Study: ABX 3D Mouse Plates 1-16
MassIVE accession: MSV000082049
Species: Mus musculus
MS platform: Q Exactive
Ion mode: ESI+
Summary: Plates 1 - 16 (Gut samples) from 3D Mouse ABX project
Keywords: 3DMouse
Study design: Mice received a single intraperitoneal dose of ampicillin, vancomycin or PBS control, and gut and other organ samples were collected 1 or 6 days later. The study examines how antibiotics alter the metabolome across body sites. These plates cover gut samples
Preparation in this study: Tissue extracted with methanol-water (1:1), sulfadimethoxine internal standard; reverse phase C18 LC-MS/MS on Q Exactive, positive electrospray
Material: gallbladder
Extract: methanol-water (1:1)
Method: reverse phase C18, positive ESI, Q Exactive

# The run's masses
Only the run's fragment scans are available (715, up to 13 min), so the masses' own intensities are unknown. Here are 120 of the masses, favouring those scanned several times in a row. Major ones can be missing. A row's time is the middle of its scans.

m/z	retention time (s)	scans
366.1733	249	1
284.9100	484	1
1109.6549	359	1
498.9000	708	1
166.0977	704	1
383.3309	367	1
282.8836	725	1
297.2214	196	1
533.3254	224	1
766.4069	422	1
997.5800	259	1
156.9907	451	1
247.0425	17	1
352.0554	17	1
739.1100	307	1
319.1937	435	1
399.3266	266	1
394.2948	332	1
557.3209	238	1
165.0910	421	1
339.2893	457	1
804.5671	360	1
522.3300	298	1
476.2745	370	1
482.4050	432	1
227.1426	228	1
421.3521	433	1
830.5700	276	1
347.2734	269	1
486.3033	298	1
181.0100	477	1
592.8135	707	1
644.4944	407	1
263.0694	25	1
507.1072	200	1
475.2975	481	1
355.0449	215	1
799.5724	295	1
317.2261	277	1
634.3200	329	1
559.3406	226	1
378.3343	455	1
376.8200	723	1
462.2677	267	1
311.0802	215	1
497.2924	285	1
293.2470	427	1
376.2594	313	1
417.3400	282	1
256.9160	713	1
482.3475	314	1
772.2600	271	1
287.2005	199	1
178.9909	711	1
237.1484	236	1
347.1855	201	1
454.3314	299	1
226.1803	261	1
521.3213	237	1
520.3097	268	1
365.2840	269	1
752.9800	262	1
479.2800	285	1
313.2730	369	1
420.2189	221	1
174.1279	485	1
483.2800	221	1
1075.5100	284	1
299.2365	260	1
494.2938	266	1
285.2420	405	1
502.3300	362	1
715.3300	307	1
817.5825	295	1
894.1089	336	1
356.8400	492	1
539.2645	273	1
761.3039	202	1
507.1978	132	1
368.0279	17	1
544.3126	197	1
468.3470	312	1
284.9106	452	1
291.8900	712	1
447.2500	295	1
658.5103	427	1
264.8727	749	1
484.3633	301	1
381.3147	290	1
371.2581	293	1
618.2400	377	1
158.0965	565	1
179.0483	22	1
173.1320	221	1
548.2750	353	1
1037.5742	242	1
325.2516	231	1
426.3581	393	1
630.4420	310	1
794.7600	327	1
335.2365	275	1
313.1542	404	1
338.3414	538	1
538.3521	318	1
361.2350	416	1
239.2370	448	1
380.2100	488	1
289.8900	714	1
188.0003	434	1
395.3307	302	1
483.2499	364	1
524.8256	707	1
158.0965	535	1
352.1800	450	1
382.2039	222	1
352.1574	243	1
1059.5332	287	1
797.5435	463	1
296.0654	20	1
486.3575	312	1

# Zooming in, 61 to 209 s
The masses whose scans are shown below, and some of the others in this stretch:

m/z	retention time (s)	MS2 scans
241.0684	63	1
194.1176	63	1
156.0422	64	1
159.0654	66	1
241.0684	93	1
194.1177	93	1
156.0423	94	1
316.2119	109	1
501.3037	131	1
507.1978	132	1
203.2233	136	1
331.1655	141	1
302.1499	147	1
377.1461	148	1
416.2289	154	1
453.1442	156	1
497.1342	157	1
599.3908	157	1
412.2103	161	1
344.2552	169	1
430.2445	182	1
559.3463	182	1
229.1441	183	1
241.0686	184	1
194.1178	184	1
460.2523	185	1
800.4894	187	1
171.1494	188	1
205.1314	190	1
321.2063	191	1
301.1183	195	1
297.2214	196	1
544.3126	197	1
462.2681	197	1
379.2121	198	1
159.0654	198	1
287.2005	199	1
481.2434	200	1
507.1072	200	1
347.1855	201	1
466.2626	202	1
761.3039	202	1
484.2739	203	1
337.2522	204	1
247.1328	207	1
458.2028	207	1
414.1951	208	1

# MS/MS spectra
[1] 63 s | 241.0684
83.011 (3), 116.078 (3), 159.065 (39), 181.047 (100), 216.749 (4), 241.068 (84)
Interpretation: Tentatively triacetin, CC(=O)OCC(COC(C)=O)OC(C)=O (C9H14O6, [M+Na]+). (p = 0.69). Likely class: Glycerolipids.
Peak formulas, by exact mass:
159.065 = C7H11O4+ (C2H3NaO2 lost)
181.047 = C7H10NaO4+ (C2H4O2 lost)
241.068 = precursor
Chance of each structure for C9H14O6 [M+Na]+:
triacetin, CC(=O)OCC(COC(C)=O)OC(C)=O 0.69
something else 0.31

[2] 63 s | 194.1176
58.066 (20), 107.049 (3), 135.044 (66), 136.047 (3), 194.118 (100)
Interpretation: Tentatively (4-carboxyphenyl)methyl-trimethylazanium, C[N+](C)(C)Cc1ccc(C(=O)O)cc1 (C11H16NO2, [M]+). (p = 0.58).
Peak formulas, by exact mass:
58.066 = C3H8N+ (C8H8O2 lost)
107.049 = C7H7O+ (C4H9NO lost)
135.044 = C8H7O2+ (C3H9N lost)
194.118 = precursor
Chance of each structure for C11H16NO2 [M]+:
(4-carboxyphenyl)methyl-trimethylazanium, C[N+](C)(C)Cc1ccc(C(=O)O)cc1 0.58
(3-carboxyphenyl)methyl-trimethylazanium, C[N+](C)(C)Cc1cccc(C(=O)O)c1 0.06
something else 0.36

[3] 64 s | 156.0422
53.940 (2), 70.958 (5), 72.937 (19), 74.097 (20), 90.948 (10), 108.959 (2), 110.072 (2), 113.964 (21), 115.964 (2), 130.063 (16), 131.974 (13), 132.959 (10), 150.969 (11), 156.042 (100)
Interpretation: Likely inorganic or metal-containing ion. This scan alone may not settle the call. (p = 0.78)

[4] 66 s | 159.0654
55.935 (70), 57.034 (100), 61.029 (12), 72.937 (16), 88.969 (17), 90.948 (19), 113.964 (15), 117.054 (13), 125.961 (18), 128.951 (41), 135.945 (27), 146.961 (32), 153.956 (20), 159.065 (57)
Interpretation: Best ion formula, uncertain: C7H11O4+. May be an in-source fragment. Some main peaks are unassigned, so the spectrum may be mixed.

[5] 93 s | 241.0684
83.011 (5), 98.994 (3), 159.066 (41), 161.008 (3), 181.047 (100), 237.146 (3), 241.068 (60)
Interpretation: Tentatively triacetin, CC(=O)OCC(COC(C)=O)OC(C)=O (C9H14O6, [M+Na]+). (p = 0.69). Likely class: Glycerolipids.
Peak formulas, by exact mass:
83.011 = C2H4NaO2+ (C7H10O4 lost)
159.066 = C7H11O4+ (C2H3NaO2 lost)
181.047 = C7H10NaO4+ (C2H4O2 lost)
241.068 = precursor
Chance of each structure for C9H14O6 [M+Na]+:
triacetin, CC(=O)OCC(COC(C)=O)OC(C)=O 0.69
something else 0.31

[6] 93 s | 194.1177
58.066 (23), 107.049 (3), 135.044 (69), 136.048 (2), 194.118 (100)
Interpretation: Tentatively (4-carboxyphenyl)methyl-trimethylazanium, C[N+](C)(C)Cc1ccc(C(=O)O)cc1 (C11H16NO2, [M]+). (p = 0.58).
Peak formulas, by exact mass:
58.066 = C3H8N+ (C8H8O2 lost)
107.049 = C7H7O+ (C4H9NO lost)
135.044 = C8H7O2+ (C3H9N lost)
194.118 = precursor
Chance of each structure for C11H16NO2 [M]+:
(4-carboxyphenyl)methyl-trimethylazanium, C[N+](C)(C)Cc1ccc(C(=O)O)cc1 0.58
(3-carboxyphenyl)methyl-trimethylazanium, C[N+](C)(C)Cc1cccc(C(=O)O)c1 0.06
something else 0.36

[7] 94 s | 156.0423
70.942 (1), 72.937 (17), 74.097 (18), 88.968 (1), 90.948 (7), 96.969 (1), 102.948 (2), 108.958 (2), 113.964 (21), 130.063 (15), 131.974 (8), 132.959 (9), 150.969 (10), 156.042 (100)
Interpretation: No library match. No confident formula.

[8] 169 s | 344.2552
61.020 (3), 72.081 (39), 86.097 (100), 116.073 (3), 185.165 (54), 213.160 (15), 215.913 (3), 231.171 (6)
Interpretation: C17H34N3O4+; most likely C17H33N3O4 as [M+H]+. No structure assigned. (p = 0.98). Likely class: Polypeptides.
Peak formulas, by exact mass:
72.081 = C4H10N+
86.097 = C5H12N+
185.165 = C10H21N2O+ (C7H13NO3 lost)
213.160 = C11H21N2O2+ (C6H13NO2 lost)
231.171 = C11H23N2O3+ (C6H11NO lost)
Chance of each structure for C17H33N3O4 [M+H]+:
Val-Ile-Ile, CCC(C)C(NC(=O)C(NC(=O)C(N)C(C)C)C(C)CC)C(=O)O 0.06
Val-Ile-Leu, CCC(C)C(NC(=O)C(N)C(C)C)C(=O)NC(CC(C)C)C(=O)O 0.04
Val-Leu-Ile, CCC(C)C(NC(=O)C(CC(C)C)NC(=O)C(N)C(C)C)C(=O)O 0.03
something else 0.87

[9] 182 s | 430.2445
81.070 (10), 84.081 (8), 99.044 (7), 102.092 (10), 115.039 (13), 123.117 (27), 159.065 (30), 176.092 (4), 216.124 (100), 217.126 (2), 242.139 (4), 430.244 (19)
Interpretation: [M+H]+ of C21H35NO8, probably COC(=O)CCC(=O)OCCN1C(C)(C)CC(OC(=O)CCC(=O)OC)CC1(C)C. (p = 0.78). Likely class: Carboxylic acids and derivatives.
Peak formulas, by exact mass:
81.070 = C6H9+
84.081 = C5H10N+ tetrahydropyridinium (piperidine type)
99.044 = C5H7O2+
102.092 = C5H12NO+
115.039 = C5H7O3+
123.117 = C9H15+
159.065 = C7H11O4+
216.124 = C10H18NO4+
242.139 = C12H20NO4+ (C9H16O4 lost)
430.244 = precursor
Chance of each structure for C21H35NO8 [M+H]+:
COC(=O)CCC(=O)OCCN1C(C)(C)CC(OC(=O)CCC(=O)OC)CC1(C)C 0.78
something else 0.22

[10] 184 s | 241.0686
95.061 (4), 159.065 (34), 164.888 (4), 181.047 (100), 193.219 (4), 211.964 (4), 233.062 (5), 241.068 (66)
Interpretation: Tentatively triacetin, CC(=O)OCC(COC(C)=O)OC(C)=O (C9H14O6, [M+Na]+). (p = 0.62).
Peak formulas, by exact mass:
159.065 = C7H11O4+ (C2H3NaO2 lost)
181.047 = C7H10NaO4+ (C2H4O2 lost)
241.068 = precursor
Chance of each structure for C9H14O6 [M+Na]+:
triacetin, CC(=O)OCC(COC(C)=O)OC(C)=O 0.62
dimethyl 3-acetyloxypentanedioate, COC(=O)CC(CC(=O)OC)OC(C)=O 0.03
something else 0.35

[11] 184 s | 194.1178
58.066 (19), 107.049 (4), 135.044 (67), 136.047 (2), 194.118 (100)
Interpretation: Tentatively (4-carboxyphenyl)methyl-trimethylazanium, C[N+](C)(C)Cc1ccc(C(=O)O)cc1 (C11H16NO2, [M]+). (p = 0.58).
Peak formulas, by exact mass:
58.066 = C3H8N+ (C8H8O2 lost)
107.049 = C7H7O+ (C4H9NO lost)
135.044 = C8H7O2+ (C3H9N lost)
194.118 = precursor
Chance of each structure for C11H16NO2 [M]+:
(4-carboxyphenyl)methyl-trimethylazanium, C[N+](C)(C)Cc1ccc(C(=O)O)cc1 0.58
(3-carboxyphenyl)methyl-trimethylazanium, C[N+](C)(C)Cc1cccc(C(=O)O)c1 0.06
something else 0.36

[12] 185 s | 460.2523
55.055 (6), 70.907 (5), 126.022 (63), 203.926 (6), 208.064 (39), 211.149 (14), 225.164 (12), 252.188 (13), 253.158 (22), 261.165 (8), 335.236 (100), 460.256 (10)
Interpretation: Best ion formula, uncertain: C26H38NO4S+. (p = 0.52).
Peak formulas, by exact mass:
55.055 = C4H7+
126.022 = C2H8NO3S+
208.064 = C7H14NO4S+
211.149 = C16H19+
225.164 = C17H21+
252.188 = C19H24+•
253.158 = C18H21O+
335.236 = C24H31O+ (C2H7NO3S lost)
460.256 = precursor
Chance of each structure for C26H41NO6S [M+H-2H2O]+:
CC(CCC(=O)NCCS(=O)(=O)O)C1CCC2C3C(=O)CC4CC(O)CCC4(C)C3C=CC12C (in silico) 0.12
something else 0.88

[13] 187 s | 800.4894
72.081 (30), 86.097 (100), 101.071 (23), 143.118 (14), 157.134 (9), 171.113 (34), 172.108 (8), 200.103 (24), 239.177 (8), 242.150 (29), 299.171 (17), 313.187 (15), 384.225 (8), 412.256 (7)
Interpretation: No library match. No confident formula. By mass alone: 172.108 C7H14N3O2+, 171.113 C8H15N2O2+, 157.134 C8H17N2O+, 143.118 C7H15N2O+, 101.071 C4H9N2O+, 86.097 C5H12N+, 72.081 C4H10N+.

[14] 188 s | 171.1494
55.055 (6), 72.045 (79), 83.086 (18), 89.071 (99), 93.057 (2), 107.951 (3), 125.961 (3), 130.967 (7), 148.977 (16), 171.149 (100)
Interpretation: C9H19N2O+; most likely C9H18N2O as [M+H]+. No structure assigned. (p = 0.90).
Peak formulas, by exact mass:
55.055 = C4H7+ (C5H12N2O lost)
72.045 = C3H6NO+ (C6H13N lost)
83.086 = C6H11+ (C3H8N2O lost)
89.071 = C3H9N2O+ (C6H10 lost)
171.149 = precursor
Chance of each structure for C9H18N2O [M+H]+:
3-Cyclohexyl-1,1-dimethylurea, CN(C)C(=O)NC1CCCCC1 0.28
something else 0.72

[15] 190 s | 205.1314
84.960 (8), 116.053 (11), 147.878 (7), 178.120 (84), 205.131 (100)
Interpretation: Best ion formula, uncertain: C10H18N2NaO+. (p = 0.77).
Peak formulas, by exact mass:
178.120 = C9H17NNaO+ (HCN lost)
205.131 = precursor

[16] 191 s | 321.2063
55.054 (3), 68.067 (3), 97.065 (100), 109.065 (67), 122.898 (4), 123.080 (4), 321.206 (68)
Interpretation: The ion is C19H29O4+. (p = 0.91). Likely class: Steroids and steroid derivatives.
Peak formulas, by exact mass:
97.065 = C6H9O+
109.065 = C7H9O+
321.206 = precursor
Chance of each structure for C19H28O4 [M+H]+:
testolic acid, CC1(O)CCC2C(CCC3=CC(=O)CCC32C)C1CCC(=O)O 0.16
CC12CCC(=O)C=C1C(O)CC1C2CCC2(C)C(O)CCC12O 0.13
CC12CCC(=O)C=C1C(OO)CC1C2CCC2(C)C(O)CCC12 0.09
CC12CCC(=O)C=C1CCC1C2CC(O)C2(C)C(O)CC(O)C12 0.05
something else 0.57

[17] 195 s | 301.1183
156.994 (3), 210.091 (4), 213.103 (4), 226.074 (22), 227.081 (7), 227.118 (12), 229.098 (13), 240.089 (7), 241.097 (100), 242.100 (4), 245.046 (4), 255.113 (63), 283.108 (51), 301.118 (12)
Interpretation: C16H17N2O4+; most likely C16H16N2O4 as [M+H]+. No structure assigned. (p = 0.92).
Peak formulas, by exact mass:
213.103 = C13H13N2O+ (C3H4O3 lost)
226.074 = C13H10N2O2+•
227.081 = C13H11N2O2+ (C3H6O2 lost)
227.118 = C14H15N2O+ (C2H2O3 lost)
229.098 = C13H13N2O2+ (C3H4O2 lost)
241.097 = C14H13N2O2+ (C2H4O2 lost)
255.113 = C15H15N2O2+ (CH2O2 lost)
283.108 = C16H15N2O3+ (H2O lost)
301.118 = precursor
Chance of each structure for C16H16N2O4 [M+H]+:
C=CC1=C(C)C(=CC2=NC(=O)C(CCC(=O)O)=C2C)NC1=O 0.16
something else 0.84

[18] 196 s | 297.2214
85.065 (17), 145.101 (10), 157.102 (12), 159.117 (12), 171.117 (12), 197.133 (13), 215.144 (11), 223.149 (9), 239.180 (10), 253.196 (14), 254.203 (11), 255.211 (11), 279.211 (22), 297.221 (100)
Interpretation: The ion is C21H29O+. (p = 1.00). Likely class: Steroids and steroid derivatives. May be an in-source fragment.
Peak formulas, by exact mass:
85.065 = C5H9O+
145.101 = C11H13+ (C10H16O lost)
157.102 = C12H13+ (C9H16O lost)
159.117 = C12H15+ (C9H14O lost)
171.117 = C13H15+ (C8H14O lost)
197.133 = C15H17+ (C6H12O lost)
215.144 = C15H19O+ (C6H10 lost)
223.149 = C17H19+ (C4H10O lost)
239.180 = C18H23+ (C3H6O lost)
253.196 = C19H25+ (C2H4O lost)
254.203 = C19H26+•
255.211 = C19H27+ (C2H2O lost)
279.211 = C21H27+ (H2O lost)
297.221 = precursor

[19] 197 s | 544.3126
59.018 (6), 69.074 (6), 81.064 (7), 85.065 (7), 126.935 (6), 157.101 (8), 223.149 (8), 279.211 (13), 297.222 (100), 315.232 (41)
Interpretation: Best ion formula, uncertain: C28H42N5O6+. Another ion of the same compound would help confirm this. (p = 0.77).
Peak formulas, by exact mass:
85.065 = C5H9O+
157.101 = C12H13+
223.149 = C17H19+
279.211 = C21H27+
297.222 = C21H29O+
315.232 = C21H31O2+

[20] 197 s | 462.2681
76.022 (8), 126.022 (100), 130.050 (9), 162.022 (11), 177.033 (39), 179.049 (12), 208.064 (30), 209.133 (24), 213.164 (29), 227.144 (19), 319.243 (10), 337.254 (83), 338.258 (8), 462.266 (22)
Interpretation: Best ion formula, uncertain: C26H40NO4S+. (p = 0.76).
Peak formulas, by exact mass:
76.022 = C2H6NS+
126.022 = C2H8NO3S+
130.050 = C5H8NO3+
162.022 = C5H8NO3S+
179.049 = C13H7O+
208.064 = C7H14NO4S+
209.133 = C16H17+
213.164 = C16H21+
227.144 = C16H19O+
319.243 = C24H31+
337.254 = C24H33O+ (C2H7NO3S lost)
462.266 = precursor

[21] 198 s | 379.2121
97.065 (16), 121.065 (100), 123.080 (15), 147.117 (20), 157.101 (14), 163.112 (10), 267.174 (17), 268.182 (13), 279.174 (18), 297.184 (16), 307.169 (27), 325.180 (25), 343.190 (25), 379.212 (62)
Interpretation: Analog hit: Hydrocortisone | CC12CCC(=O)C=C1CCC1C2C(O)CC2(C)C1CCC2(O)C(=O)CO | [M+H]+ | delta +15.9949 | +O. Formula C21H30O6, [M+H]+. The formula is firmer than the structure.
Peak formulas, by exact mass:
97.065 = C6H9O+
121.065 = C8H9O+
123.080 = C8H11O+
147.117 = C11H15+
157.101 = C12H13+
163.112 = C11H15O+
267.174 = C19H23O+
297.184 = C20H25O2+
325.180 = C21H25O3+ (3 H2O lost)
379.212 = precursor

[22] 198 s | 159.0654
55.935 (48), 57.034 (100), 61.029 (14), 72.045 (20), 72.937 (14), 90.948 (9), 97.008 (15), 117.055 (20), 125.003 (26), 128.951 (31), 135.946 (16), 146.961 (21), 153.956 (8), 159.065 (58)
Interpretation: Best ion formula, uncertain: C7H11O4+.

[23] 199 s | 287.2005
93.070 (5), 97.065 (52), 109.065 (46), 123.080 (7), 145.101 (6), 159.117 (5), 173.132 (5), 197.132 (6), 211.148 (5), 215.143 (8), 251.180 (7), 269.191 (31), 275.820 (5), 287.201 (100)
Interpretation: Formula C19H26O2, ion [M+H]+. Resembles 4-Androstene-3,17-dione (CC12CCC3C(CCC4=CC(=O)CCC43C)C1CCC2=O) but not peak for peak; possibly an isomer. (Lipids and lipid-like molecules / Steroids and steroid derivatives).
Peak formulas, by exact mass:
97.065 = C6H9O+ (C13H18O lost)
109.065 = C7H9O+ (C12H18O lost)
123.080 = C8H11O+ (C11H16O lost)
145.101 = C11H13+ (C8H14O2 lost)
159.117 = C12H15+ (C7H12O2 lost)
173.132 = C13H17+ (C6H10O2 lost)
211.148 = C16H19+ (C3H8O2 lost)
251.180 = C19H23+ (2 H2O lost)
269.191 = C19H25O+ (H2O lost)
287.201 = precursor

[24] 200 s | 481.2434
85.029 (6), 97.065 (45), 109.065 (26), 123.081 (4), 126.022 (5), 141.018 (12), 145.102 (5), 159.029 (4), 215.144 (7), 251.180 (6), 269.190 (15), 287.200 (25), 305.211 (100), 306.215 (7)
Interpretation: C25H37O9+; most likely C25H36O9 as [M+H]+. No structure assigned. (p = 0.97). Likely class: Steroids and steroid derivatives.
Peak formulas, by exact mass:
85.029 = C4H5O2+
97.065 = C6H9O+
109.065 = C7H9O+
141.018 = C6H5O4+
145.102 = C11H13+
159.029 = C6H7O5+
251.180 = C19H23+
269.190 = C19H25O+
287.200 = C19H27O2+ (C6H10O7 lost)
305.211 = C19H29O3+ (C6H8O6 lost)

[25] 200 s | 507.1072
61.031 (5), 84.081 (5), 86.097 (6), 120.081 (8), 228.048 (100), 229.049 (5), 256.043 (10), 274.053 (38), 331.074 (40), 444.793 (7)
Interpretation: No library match. Tentative formulas, best first: C22H23N2O10S+, score 0.12. By mass alone: 120.081 C8H10N+, 86.097 C5H12N+, 84.081 C5H10N+.

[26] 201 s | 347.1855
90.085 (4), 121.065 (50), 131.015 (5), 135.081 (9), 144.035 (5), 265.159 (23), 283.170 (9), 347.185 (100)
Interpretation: C20H27O5+; most likely C20H26O5 as [M+H]+. No structure assigned. (p = 0.81).
Peak formulas, by exact mass:
121.065 = C8H9O+
135.081 = C9H11O+
265.159 = C19H21O+
283.170 = C19H23O2+ (CH2O2 + H2O lost)
347.185 = precursor
Chance of each structure for C20H26O5 [M+H]+:
CC12CCC(=O)C=C1CCC1C2C(=O)CC2(C)C1CCC2(O)C(=O)O 0.50
CC12CCC(=O)C=C1CCC1C2C(O)CC23OC2(C(=O)CO)CCC13 0.07
something else 0.43

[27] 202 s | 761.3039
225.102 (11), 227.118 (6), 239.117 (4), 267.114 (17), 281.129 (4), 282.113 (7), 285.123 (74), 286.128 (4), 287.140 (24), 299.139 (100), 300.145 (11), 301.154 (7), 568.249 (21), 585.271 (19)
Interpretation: C39H45N4O12+; most likely C39H44N4O12 as [M+H]+. No structure assigned. (p = 0.98). Likely class: Tetrapyrroles and derivatives.
Peak formulas, by exact mass:
225.102 = C14H13N2O+
227.118 = C14H15N2O+
267.114 = C16H15N2O2+
282.113 = C17H16NO3+
285.123 = C16H17N2O3+
287.140 = C16H19N2O3+
299.139 = C17H19N2O3+
301.154 = C17H21N2O3+
585.271 = C33H37N4O6+ (C6H8O6 lost)
Chance of each structure for C39H44N4O12 [M+H]+:
mono(glucosyluronic acid)bilirubin, C=CC1=C(C)C(=Cc2[nH]c(Cc3[nH]c(C=C4NC(=O)C(C)=C4C=C)c(C)c3CCC(=O)OC3OC(C(=O)O)C(O)C(O)C3O)c(CCC(=O)O)c2C)NC1=O 0.23
Bilirubin glucuronide, C=CC1=C(C)C(=Cc2[nH]c(Cc3[nH]c(C=C4NC(=O)C(C)=C4C=C)c(C)c3CCC(=O)O)c(CCC(=O)OC3OC(C(=O)O)C(O)C(O)C3O)c2C)NC1=O 0.23
C=CC1=C(C)C(=Cc2[nH]c(Cc3[nH]c(C=C4NC(=O)C(C)=C4C=C)c(C)c3CCC(=O)OC3C(O)C(O)OC(C(=O)O)C3O)c(CCC(=O)O)c2C)NC1=O 0.03
C=CC1=C(C)C(=O)NC1=Cc1[nH]c(Cc2[nH]c(C=C3N=C(OC(=O)C4OC(O)C(O)C(O)C4O)C(C=C)=C3C)c(C)c2CCC(=O)O)c(CCC(=O)O)c1C 0.03
something else 0.48

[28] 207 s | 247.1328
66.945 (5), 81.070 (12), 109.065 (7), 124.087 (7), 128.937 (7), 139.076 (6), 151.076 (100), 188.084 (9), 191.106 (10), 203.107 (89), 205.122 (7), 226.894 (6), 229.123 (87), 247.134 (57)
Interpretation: The ion is C15H19O3+. (p = 1.00). Likely class: Benzopyrans.
Peak formulas, by exact mass:
81.070 = C6H9+ (C9H10O3 lost)
109.065 = C7H9O+ (C8H10O2 lost)
139.076 = C8H11O2+ (C7H8O lost)
151.076 = C9H11O2+ (C6H8O lost)
203.107 = C13H15O2+ (C2H4O lost)
205.122 = C13H17O2+ (C2H2O lost)
229.123 = C15H17O2+ (H2O lost)
247.134 = precursor

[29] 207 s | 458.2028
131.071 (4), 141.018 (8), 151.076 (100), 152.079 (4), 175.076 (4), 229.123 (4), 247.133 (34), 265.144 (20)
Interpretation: C21H32NO10+; most likely C21H28O10 as [M+NH4]+. No structure assigned. (p = 1.00). Likely class: Organooxygen compounds.
Peak formulas, by exact mass:
131.071 = C6H11O3+
141.018 = C6H5O4+
151.076 = C9H11O2+
175.076 = C11H11O2+
247.133 = C15H19O3+
265.144 = C15H21O4+ (C6H11NO6 lost)
Chance of each structure for C21H28O10 [M+NH4]+:
gamma-CEHC glucuronide, Cc1c(OC2OC(C(=O)O)C(O)C(O)C2O)cc2c(c1C)OC(C)(CCC(=O)O)CC2 0.45
something else 0.55

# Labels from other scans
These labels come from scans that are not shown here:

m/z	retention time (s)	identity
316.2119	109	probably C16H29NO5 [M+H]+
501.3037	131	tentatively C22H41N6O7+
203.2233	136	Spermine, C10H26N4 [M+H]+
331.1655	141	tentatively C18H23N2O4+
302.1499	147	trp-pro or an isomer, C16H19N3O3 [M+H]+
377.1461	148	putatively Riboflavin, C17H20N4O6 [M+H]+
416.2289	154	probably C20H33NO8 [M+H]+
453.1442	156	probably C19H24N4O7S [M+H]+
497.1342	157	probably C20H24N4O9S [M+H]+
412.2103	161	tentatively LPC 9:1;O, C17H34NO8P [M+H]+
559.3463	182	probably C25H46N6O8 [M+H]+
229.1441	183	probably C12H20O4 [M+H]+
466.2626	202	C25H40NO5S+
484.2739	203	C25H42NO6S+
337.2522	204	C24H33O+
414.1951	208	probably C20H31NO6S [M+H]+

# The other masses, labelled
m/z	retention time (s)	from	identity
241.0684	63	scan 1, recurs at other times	tentatively triacetin, C9H14O6 [M+Na]+ (perhaps background, or a peak's tail)
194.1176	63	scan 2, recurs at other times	tentatively (4-carboxyphenyl)methyl-trimethylazanium, C11H16NO2 [M]+, usually a lab contaminant (perhaps background, or a peak's tail)
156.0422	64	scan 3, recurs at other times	probably an inorganic or metal-containing ion (perhaps background, or a peak's tail)
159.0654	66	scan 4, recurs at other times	tentatively C7H11O4+ (the spectrum may be mixed) (perhaps background, or a peak's tail)
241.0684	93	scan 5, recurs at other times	tentatively triacetin, C9H14O6 [M+Na]+ (perhaps background, or a peak's tail)
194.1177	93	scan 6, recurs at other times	tentatively (4-carboxyphenyl)methyl-trimethylazanium, C11H16NO2 [M]+, usually a lab contaminant (perhaps background, or a peak's tail)
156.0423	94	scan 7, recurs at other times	unknown (perhaps background, or a peak's tail)
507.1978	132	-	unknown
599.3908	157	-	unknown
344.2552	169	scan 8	probably C17H33N3O4 [M+H]+
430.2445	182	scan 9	likely COC(=O)CCC(=O)OCCN1C(C)(C)CC(OC(=O)CCC(=O)OC)CC1(C)C, C21H35NO8 [M+H]+, usually a lab contaminant
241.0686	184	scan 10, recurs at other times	tentatively triacetin, C9H14O6 [M+Na]+ (perhaps background, or a peak's tail)
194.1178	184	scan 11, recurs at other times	tentatively (4-carboxyphenyl)methyl-trimethylazanium, C11H16NO2 [M]+, usually a lab contaminant (perhaps background, or a peak's tail)
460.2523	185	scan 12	tentatively C26H38NO4S+
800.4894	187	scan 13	unknown
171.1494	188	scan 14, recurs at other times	probably C9H18N2O [M+H]+ (perhaps background, or a peak's tail)
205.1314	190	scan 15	tentatively C10H18N2NaO+
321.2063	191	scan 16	C19H29O4+
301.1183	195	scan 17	probably C16H16N2O4 [M+H]+
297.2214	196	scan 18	C21H29O+
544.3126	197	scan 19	tentatively C28H42N5O6+
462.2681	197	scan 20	tentatively C26H40NO4S+
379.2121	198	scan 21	probably C21H30O6 [M+H]+
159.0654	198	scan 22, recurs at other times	tentatively C7H11O4+ (perhaps background, or a peak's tail)
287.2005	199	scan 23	tentatively 4-Androstene-3,17-dione or an isomer, C19H26O2 [M+H]+
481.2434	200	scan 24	probably C25H36O9 [M+H]+
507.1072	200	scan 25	unknown
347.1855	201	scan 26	probably C20H26O5 [M+H]+
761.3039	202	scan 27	probably C39H44N4O12 [M+H]+
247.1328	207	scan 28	C15H19O3+
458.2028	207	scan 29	probably C21H28O10 [M+NH4]+